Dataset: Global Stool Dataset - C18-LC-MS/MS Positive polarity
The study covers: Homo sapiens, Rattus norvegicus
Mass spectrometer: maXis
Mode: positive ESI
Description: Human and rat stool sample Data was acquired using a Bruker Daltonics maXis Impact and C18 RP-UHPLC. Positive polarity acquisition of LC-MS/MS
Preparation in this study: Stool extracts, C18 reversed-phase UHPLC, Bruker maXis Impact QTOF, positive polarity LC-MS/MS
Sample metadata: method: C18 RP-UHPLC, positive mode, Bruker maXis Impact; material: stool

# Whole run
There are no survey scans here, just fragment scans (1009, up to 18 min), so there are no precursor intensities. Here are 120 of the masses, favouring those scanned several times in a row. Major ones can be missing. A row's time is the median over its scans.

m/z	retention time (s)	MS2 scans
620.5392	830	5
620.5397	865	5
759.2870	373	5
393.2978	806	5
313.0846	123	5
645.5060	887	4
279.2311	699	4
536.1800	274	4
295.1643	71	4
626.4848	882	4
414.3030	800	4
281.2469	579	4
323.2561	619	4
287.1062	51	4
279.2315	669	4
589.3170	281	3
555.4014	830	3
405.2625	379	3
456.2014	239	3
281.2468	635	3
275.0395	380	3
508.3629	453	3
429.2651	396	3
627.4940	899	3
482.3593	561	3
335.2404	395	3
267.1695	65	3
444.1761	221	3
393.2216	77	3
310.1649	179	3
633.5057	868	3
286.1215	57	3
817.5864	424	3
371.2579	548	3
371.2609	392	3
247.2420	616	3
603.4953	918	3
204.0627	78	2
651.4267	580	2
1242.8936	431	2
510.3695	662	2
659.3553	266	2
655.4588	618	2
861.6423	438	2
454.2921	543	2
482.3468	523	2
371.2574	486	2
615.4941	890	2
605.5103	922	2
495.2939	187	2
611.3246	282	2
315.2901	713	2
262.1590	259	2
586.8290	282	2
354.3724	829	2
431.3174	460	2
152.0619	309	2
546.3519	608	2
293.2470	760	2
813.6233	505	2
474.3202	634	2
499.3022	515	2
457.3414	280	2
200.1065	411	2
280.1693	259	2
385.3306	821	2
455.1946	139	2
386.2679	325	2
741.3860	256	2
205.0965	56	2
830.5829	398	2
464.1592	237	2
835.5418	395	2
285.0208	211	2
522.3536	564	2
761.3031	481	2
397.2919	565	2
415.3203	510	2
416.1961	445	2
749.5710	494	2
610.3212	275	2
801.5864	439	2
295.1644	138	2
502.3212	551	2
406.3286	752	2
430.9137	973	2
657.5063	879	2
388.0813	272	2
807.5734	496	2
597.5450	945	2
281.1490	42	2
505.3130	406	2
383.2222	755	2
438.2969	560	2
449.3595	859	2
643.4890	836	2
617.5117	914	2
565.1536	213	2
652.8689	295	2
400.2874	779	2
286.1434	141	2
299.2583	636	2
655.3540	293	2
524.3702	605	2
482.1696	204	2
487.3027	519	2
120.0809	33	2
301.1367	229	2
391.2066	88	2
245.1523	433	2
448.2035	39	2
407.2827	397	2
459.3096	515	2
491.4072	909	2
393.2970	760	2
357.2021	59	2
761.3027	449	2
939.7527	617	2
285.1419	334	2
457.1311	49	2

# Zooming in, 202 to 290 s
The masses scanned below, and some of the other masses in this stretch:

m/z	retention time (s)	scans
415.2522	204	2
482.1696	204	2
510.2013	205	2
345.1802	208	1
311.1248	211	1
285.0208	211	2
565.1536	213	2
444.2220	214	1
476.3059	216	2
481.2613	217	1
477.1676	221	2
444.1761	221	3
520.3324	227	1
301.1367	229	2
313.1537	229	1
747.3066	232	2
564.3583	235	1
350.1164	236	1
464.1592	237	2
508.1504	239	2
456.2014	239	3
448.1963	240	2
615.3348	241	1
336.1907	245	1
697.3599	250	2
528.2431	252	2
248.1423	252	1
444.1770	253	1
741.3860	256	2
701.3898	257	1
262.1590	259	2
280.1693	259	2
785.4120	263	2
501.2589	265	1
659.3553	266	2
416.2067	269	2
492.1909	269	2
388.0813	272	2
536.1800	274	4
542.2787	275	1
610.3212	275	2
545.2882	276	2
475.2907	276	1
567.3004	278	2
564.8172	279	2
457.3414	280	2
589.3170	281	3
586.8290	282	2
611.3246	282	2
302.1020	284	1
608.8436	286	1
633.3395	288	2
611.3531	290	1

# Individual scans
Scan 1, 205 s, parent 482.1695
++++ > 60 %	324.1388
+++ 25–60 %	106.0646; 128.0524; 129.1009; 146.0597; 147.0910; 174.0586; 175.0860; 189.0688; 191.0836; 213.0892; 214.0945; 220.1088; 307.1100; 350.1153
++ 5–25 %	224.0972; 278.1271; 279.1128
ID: By mass alone: 147.0910 C9H11N2+, 106.0646 C7H8N+. Formula: undetermined. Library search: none.

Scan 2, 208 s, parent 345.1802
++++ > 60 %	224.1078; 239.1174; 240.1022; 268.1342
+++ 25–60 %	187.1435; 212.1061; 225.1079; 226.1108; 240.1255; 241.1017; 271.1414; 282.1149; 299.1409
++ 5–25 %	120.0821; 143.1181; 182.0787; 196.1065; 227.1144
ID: Ion formula probably C19H25N2O4+.

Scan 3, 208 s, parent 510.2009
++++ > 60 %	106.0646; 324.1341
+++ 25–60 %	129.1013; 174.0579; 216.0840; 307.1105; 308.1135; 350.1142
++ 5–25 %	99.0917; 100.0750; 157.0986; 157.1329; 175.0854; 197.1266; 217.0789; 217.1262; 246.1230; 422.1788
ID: By mass alone: 106.0646 C7H8N+, 99.0917 C5H11N2+. Formula: undetermined. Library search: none.

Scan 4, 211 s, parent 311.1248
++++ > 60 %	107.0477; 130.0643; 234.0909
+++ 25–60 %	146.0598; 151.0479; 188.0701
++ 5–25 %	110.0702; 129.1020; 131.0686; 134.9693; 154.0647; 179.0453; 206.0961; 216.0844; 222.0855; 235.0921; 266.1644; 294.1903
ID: By mass alone: 130.0643 C9H8N+, 110.0702 C5H8N3+. Possible markers: 130.0643 (indole methylene), 110.0702 (histidine immonium). Formula: undetermined. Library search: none.

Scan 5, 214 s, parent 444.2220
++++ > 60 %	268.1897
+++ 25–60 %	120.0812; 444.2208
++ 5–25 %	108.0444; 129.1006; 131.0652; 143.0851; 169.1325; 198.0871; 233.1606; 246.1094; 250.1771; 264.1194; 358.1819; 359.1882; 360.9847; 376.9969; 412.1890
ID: Losses from the precursor: C6H8O6 to 268.1897. By mass alone: 143.0851 C11H11+, 120.0812 C8H10N+, 108.0444 C6H6NO+. Possible markers: 120.0812 (phenylalanine immonium). Formula: undetermined. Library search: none.

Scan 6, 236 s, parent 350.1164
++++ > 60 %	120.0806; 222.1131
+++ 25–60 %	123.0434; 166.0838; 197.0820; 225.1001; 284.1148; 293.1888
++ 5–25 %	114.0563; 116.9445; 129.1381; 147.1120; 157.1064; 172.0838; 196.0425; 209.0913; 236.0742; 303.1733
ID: By mass alone: 147.1120 C6H15N2O2+, 129.1381 C7H17N2+, 120.0806 C8H10N+. Possible markers: 120.0806 (phenylalanine immonium). Formula: undetermined. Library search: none.

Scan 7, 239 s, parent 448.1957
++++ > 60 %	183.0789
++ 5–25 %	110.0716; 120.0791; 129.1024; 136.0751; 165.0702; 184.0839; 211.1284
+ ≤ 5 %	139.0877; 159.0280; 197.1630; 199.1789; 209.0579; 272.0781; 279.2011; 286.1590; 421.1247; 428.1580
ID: Ion formula probably C23H30NO8+. Confidence 0.80.
Fragment ions:
183.0789 C13H11O+
165.0702 C13H9+
159.0280 C6H7O5+
136.0751 C8H10NO+

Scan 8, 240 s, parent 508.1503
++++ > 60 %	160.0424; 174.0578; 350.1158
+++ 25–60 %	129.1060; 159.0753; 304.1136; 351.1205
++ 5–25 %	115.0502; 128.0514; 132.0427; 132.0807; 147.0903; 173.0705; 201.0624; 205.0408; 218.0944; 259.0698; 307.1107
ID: Likely formula C21H25N5O8S ([M+H]+, ion C21H26N5O8S+). A better scan would help confirm this. Confidence 0.92.
Structure candidates for C21H25N5O8S [M+H]+, most likely first:
CC1(C)SC(C(NC(=O)C(NC(=O)N2CCNC(=O)C2=O)c2ccccc2)C(=O)O)NC1C(=O)O (in silico) (12%)
other (88%)
Fragment ions:
350.1158 C16H20N3O4S+ (loss of C5H6N2O4)
307.1107 C15H19N2O3S+
174.0578 C7H12NO2S+
173.0705 C10H9N2O+
160.0424 C6H10NO2S+
159.0753 C6H11N2O3+
147.0903 C9H11N2+
132.0807 C9H10N+
132.0427 C6H4N4+•
115.0502 C4H7N2O2+

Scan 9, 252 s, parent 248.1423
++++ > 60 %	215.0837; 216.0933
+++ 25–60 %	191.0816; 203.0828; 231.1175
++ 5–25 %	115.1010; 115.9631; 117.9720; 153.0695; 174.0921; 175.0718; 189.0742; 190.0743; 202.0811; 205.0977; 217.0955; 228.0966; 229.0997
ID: Ion formula probably C18H18N+. Some main peaks are unassigned, so the spectrum may be mixed.

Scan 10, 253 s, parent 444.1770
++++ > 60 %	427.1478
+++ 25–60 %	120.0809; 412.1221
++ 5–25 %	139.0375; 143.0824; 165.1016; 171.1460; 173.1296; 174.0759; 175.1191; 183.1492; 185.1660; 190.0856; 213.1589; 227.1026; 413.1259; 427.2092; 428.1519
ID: Losses from the precursor: NH3 to 427.1478. By mass alone: 120.0809 C8H10N+. Possible markers: 120.0809 (phenylalanine immonium). Formula: undetermined. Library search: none.

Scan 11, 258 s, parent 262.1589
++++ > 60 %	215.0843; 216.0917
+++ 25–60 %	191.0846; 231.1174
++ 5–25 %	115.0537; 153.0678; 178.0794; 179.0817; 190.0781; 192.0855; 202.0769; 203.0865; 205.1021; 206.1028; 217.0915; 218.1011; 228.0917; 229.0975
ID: The ion is C19H20N+.

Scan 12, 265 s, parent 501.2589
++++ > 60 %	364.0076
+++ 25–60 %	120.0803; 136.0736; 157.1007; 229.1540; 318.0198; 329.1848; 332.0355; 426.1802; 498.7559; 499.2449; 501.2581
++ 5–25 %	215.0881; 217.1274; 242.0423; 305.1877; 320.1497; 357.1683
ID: By mass alone: 157.1007 C12H13+, 120.0803 C8H10N+. Possible markers: 120.0803 (phenylalanine immonium). Formula: undetermined. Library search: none.

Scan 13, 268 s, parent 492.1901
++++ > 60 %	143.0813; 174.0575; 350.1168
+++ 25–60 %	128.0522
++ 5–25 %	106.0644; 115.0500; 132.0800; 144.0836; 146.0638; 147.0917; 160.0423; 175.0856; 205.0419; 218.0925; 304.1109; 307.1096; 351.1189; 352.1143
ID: [M+H]+ of C22H29N5O6S, probably CCN1CCN(C(=O)NC(C(=O)NCC2NC(C(=O)O)C(C)(C)S2)c2ccccc2)C(=O)C1=O. Confidence 0.75. Class: Carboxylic acids and derivatives.
Structure candidates for C22H29N5O6S [M+H]+, most likely first:
CCN1CCN(C(=O)NC(C(=O)NCC2NC(C(=O)O)C(C)(C)S2)c2ccccc2)C(=O)C1=O (75%)
other (25%)
Fragment ions:
350.1168 C16H20N3O4S+ (loss of C6H10N2O2)
307.1096 C15H19N2O3S+ (loss of C7H11N3O3)
304.1109 C15H18N3O2S+ (loss of C7H12N2O4)
218.0925 C11H12N3O2+
205.0419 C10H9N2OS+
175.0856 C10H11N2O+
174.0575 C7H12NO2S+
160.0423 C6H10NO2S+
147.0917 C9H11N2+
146.0638 C6H12NOS+
143.0813 C6H11N2O2+
132.0800 C9H10N+
128.0522 C6H10NS+
115.0500 C4H7N2O2+
106.0644 C7H8N+

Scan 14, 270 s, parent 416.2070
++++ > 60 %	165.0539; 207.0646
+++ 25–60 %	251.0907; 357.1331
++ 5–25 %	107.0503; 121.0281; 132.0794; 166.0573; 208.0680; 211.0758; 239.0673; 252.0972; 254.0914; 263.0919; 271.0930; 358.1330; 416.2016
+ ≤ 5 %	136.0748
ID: Ion formula probably C23H30NO6+. Confidence 0.55.
Fragment ions:
416.2016 precursor
357.1331 C20H21O6+ (loss of C3H9N)
263.0919 C14H15O5+ (loss of C9H15NO)
252.0972 C13H16O5+•
251.0907 C13H15O5+ (loss of C10H15NO)
211.0758 C14H11O2+
207.0646 C11H11O4+
165.0539 C9H9O3+
136.0748 C8H10NO+
132.0794 C9H10N+
121.0281 C7H5O2+

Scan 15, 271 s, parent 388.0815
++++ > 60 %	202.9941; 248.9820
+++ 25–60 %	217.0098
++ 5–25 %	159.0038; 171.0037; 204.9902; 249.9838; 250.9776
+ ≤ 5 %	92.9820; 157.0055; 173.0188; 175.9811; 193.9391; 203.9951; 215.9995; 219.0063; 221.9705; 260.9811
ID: Candidate ion formulas, none certain: C14H18N3O8S+ 0.12. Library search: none.

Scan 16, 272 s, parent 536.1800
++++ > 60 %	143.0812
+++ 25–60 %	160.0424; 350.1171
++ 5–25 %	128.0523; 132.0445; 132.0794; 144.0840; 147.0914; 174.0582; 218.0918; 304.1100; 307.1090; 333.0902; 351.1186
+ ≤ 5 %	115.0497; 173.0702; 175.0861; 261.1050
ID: [M+H]+ of C23H29N5O8S; a weak lead is CCN1CCN(C(=O)NC(C(=O)NC(C(=O)O)C2NC(C(=O)O)C(C)(C)S2)c2ccccc2)C(=O)C1=O or something close to it. Confidence 0.69. Class: Carboxylic acids and derivatives.
Fragment ions:
333.0902 C16H17N2O4S+
304.1100 C15H18N3O2S+
218.0918 C11H12N3O2+
174.0582 C7H12NO2S+
160.0424 C6H10NO2S+
147.0914 C9H11N2+
143.0812 C6H11N2O2+
132.0794 C9H10N+
132.0445 C8H6NO+
128.0523 C6H10NS+
115.0497 C4H7N2O2+

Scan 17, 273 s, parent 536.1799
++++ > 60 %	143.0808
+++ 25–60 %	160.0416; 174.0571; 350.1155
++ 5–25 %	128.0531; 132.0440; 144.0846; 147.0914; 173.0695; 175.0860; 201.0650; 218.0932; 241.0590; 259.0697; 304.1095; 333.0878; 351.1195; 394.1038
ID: [M+H]+ of C23H29N5O8S; a weak lead is CCN1CCN(C(=O)NC(C(=O)NC(C(=O)O)C2NC(C(=O)O)C(C)(C)S2)c2ccccc2)C(=O)C1=O or something close to it. Confidence 0.68. Class: Carboxylic acids and derivatives.
Fragment ions:
350.1155 C16H20N3O4S+ (loss of C7H10N2O4)
304.1095 C15H18N3O2S+
175.0860 C10H11N2O+
174.0571 C7H12NO2S+
173.0695 C10H9N2O+
160.0416 C6H10NO2S+
147.0914 C9H11N2+
143.0808 C6H11N2O2+
132.0440 C8H6NO+
128.0531 C6H10NS+

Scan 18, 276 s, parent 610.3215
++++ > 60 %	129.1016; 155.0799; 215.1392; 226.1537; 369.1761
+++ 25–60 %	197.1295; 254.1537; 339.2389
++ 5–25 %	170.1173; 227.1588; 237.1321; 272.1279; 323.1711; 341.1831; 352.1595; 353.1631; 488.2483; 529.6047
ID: Formula: undetermined. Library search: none.

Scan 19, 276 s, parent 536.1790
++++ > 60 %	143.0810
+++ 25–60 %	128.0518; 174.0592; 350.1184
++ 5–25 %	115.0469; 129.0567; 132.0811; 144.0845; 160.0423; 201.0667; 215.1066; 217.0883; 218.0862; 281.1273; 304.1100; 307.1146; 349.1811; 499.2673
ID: Likely CCN1CCN(C(=O)NC(C(=O)NC(C(=O)O)C2NC(C(=O)O)C(C)(C)S2)c2ccccc2)C(=O)C1=O or a close isomer (C23H29N5O8S, [M+H]+). Confidence 0.70. Class: Carboxylic acids and derivatives.
Fragment ions:
349.1811 C20H29O3S+ (loss of C3HN5O5)
304.1100 C15H18N3O2S+
218.0862 C12H14N2S+•
217.0883 C10H17O3S+
215.1066 C14H15O2+
201.0667 C6H11N5OS+•
160.0423 C6H10NO2S+
143.0810 C6H11N2O2+
132.0811 C9H10N+
128.0518 C6H10NS+

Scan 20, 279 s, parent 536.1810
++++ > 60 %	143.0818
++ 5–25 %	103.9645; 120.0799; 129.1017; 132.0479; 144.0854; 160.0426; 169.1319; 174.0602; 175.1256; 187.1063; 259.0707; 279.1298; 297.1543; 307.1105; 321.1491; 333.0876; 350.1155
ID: Likely CCN1CCN(C(=O)NC(C(=O)NC(C(=O)O)C2NC(C(=O)O)C(C)(C)S2)c2ccccc2)C(=O)C1=O or a close isomer (C23H29N5O8S, [M+H]+). Confidence 0.70. Class: Carboxylic acids and derivatives.
Fragment ions:
350.1155 C16H20N3O4S+ (loss of C7H10N2O4)
307.1105 C15H19N2O3S+
279.1298 C9H19N4O6+
187.1063 C8H15N2O3+
175.1256 C8H19N2S+
160.0426 C6H10NO2S+
143.0818 C6H11N2O2+
132.0479 C5H10NOS+
129.1017 C6H13N2O+
120.0799 C8H10N+

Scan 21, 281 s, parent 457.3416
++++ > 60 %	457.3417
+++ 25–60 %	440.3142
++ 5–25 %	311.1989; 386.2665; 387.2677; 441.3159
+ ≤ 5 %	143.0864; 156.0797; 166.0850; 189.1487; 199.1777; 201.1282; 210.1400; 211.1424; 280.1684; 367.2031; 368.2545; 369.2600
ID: Ion formula probably C28H45N2O3+. Confidence 0.79.
Fragment ions:
457.3417 precursor
440.3142 C28H42NO3+ (loss of NH3)
386.2665 C24H36NO3+ (loss of C4H9N)
311.1989 C21H27O2+ (loss of C7H18N2O)
211.1424 C11H19N2O2+
189.1487 C10H21O3+
166.0850 C9H12NO2+
156.0797 C11H10N+

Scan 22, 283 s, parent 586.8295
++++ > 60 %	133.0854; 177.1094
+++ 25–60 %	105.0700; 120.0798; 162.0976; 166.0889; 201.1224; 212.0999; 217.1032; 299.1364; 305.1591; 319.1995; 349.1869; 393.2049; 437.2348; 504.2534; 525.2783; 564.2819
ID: By mass alone: 120.0798 C8H10N+, 105.0700 C8H9+. Possible markers: 120.0798 (phenylalanine immonium). Formula: undetermined. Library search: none.

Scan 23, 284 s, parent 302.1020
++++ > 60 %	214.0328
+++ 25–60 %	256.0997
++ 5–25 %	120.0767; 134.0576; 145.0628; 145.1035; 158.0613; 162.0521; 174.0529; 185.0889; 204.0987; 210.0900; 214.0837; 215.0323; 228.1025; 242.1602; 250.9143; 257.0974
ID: Ion formula probably C16H16NO5+. Some main peaks are unassigned, so the spectrum may be mixed.

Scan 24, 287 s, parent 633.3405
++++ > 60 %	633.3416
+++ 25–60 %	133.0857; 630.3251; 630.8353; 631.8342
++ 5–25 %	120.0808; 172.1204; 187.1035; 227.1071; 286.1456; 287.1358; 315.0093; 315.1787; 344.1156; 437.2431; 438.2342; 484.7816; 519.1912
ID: By mass alone: 120.0808 C8H10N+. Possible markers: 120.0808 (phenylalanine immonium). Formula: undetermined. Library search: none.

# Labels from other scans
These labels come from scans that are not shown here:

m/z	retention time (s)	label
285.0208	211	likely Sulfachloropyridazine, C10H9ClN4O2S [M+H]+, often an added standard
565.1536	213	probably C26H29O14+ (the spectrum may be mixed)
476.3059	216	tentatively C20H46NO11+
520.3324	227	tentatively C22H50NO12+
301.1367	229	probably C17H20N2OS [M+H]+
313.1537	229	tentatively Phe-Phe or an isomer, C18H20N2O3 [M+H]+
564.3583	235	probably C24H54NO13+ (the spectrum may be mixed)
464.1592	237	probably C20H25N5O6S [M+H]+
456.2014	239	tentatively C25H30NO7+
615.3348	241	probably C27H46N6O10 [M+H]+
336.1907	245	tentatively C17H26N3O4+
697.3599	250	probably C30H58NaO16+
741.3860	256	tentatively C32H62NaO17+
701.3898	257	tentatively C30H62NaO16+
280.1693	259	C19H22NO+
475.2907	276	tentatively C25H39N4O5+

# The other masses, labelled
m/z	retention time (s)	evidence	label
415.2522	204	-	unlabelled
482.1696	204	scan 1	unlabelled
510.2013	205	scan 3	unlabelled
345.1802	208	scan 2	tentatively C19H25N2O4+
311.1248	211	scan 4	unlabelled
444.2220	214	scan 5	unlabelled
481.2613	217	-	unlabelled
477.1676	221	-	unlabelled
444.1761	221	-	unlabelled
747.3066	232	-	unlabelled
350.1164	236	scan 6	unlabelled
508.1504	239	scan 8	probably C21H25N5O8S [M+H]+
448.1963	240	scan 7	tentatively C23H30NO8+
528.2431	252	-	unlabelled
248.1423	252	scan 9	tentatively C18H18N+ (the spectrum may be mixed)
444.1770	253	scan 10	unlabelled
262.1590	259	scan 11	probably C19H20N+
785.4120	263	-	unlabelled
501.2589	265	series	probably a PEG-type polymer or detergent, in a series with steps of C2H4O
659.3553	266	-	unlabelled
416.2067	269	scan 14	tentatively C23H30NO6+
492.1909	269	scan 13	likely CCN1CCN(C(=O)NC(C(=O)NCC2NC(C(=O)O)C(C)(C)S2)c2ccccc2)C(=O)C1=O, C22H29N5O6S [M+H]+
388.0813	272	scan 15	unlabelled
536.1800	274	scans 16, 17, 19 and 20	likely CCN1CCN(C(=O)NC(C(=O)NC(C(=O)O)C2NC(C(=O)O)C(C)(C)S2)c2ccccc2)C(=O)C1=O or an isomer, C23H29N5O8S [M+H]+
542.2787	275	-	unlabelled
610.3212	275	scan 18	unlabelled
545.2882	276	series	probably a PEG-type polymer or detergent, in a series with steps of C2H4O
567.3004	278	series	probably a PEG-type polymer or detergent, in a series with steps of C2H4O
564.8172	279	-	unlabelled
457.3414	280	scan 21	tentatively C28H45N2O3+
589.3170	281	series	probably a PEG-type polymer or detergent, in a series with steps of C2H4O
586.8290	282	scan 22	unlabelled
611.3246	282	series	probably a PEG-type polymer or detergent, in a series with steps of C2H4O
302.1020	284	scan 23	tentatively C16H16NO5+ (the spectrum may be mixed)
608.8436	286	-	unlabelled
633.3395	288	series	probably a PEG-type polymer or detergent, in a series with steps of C2H4O
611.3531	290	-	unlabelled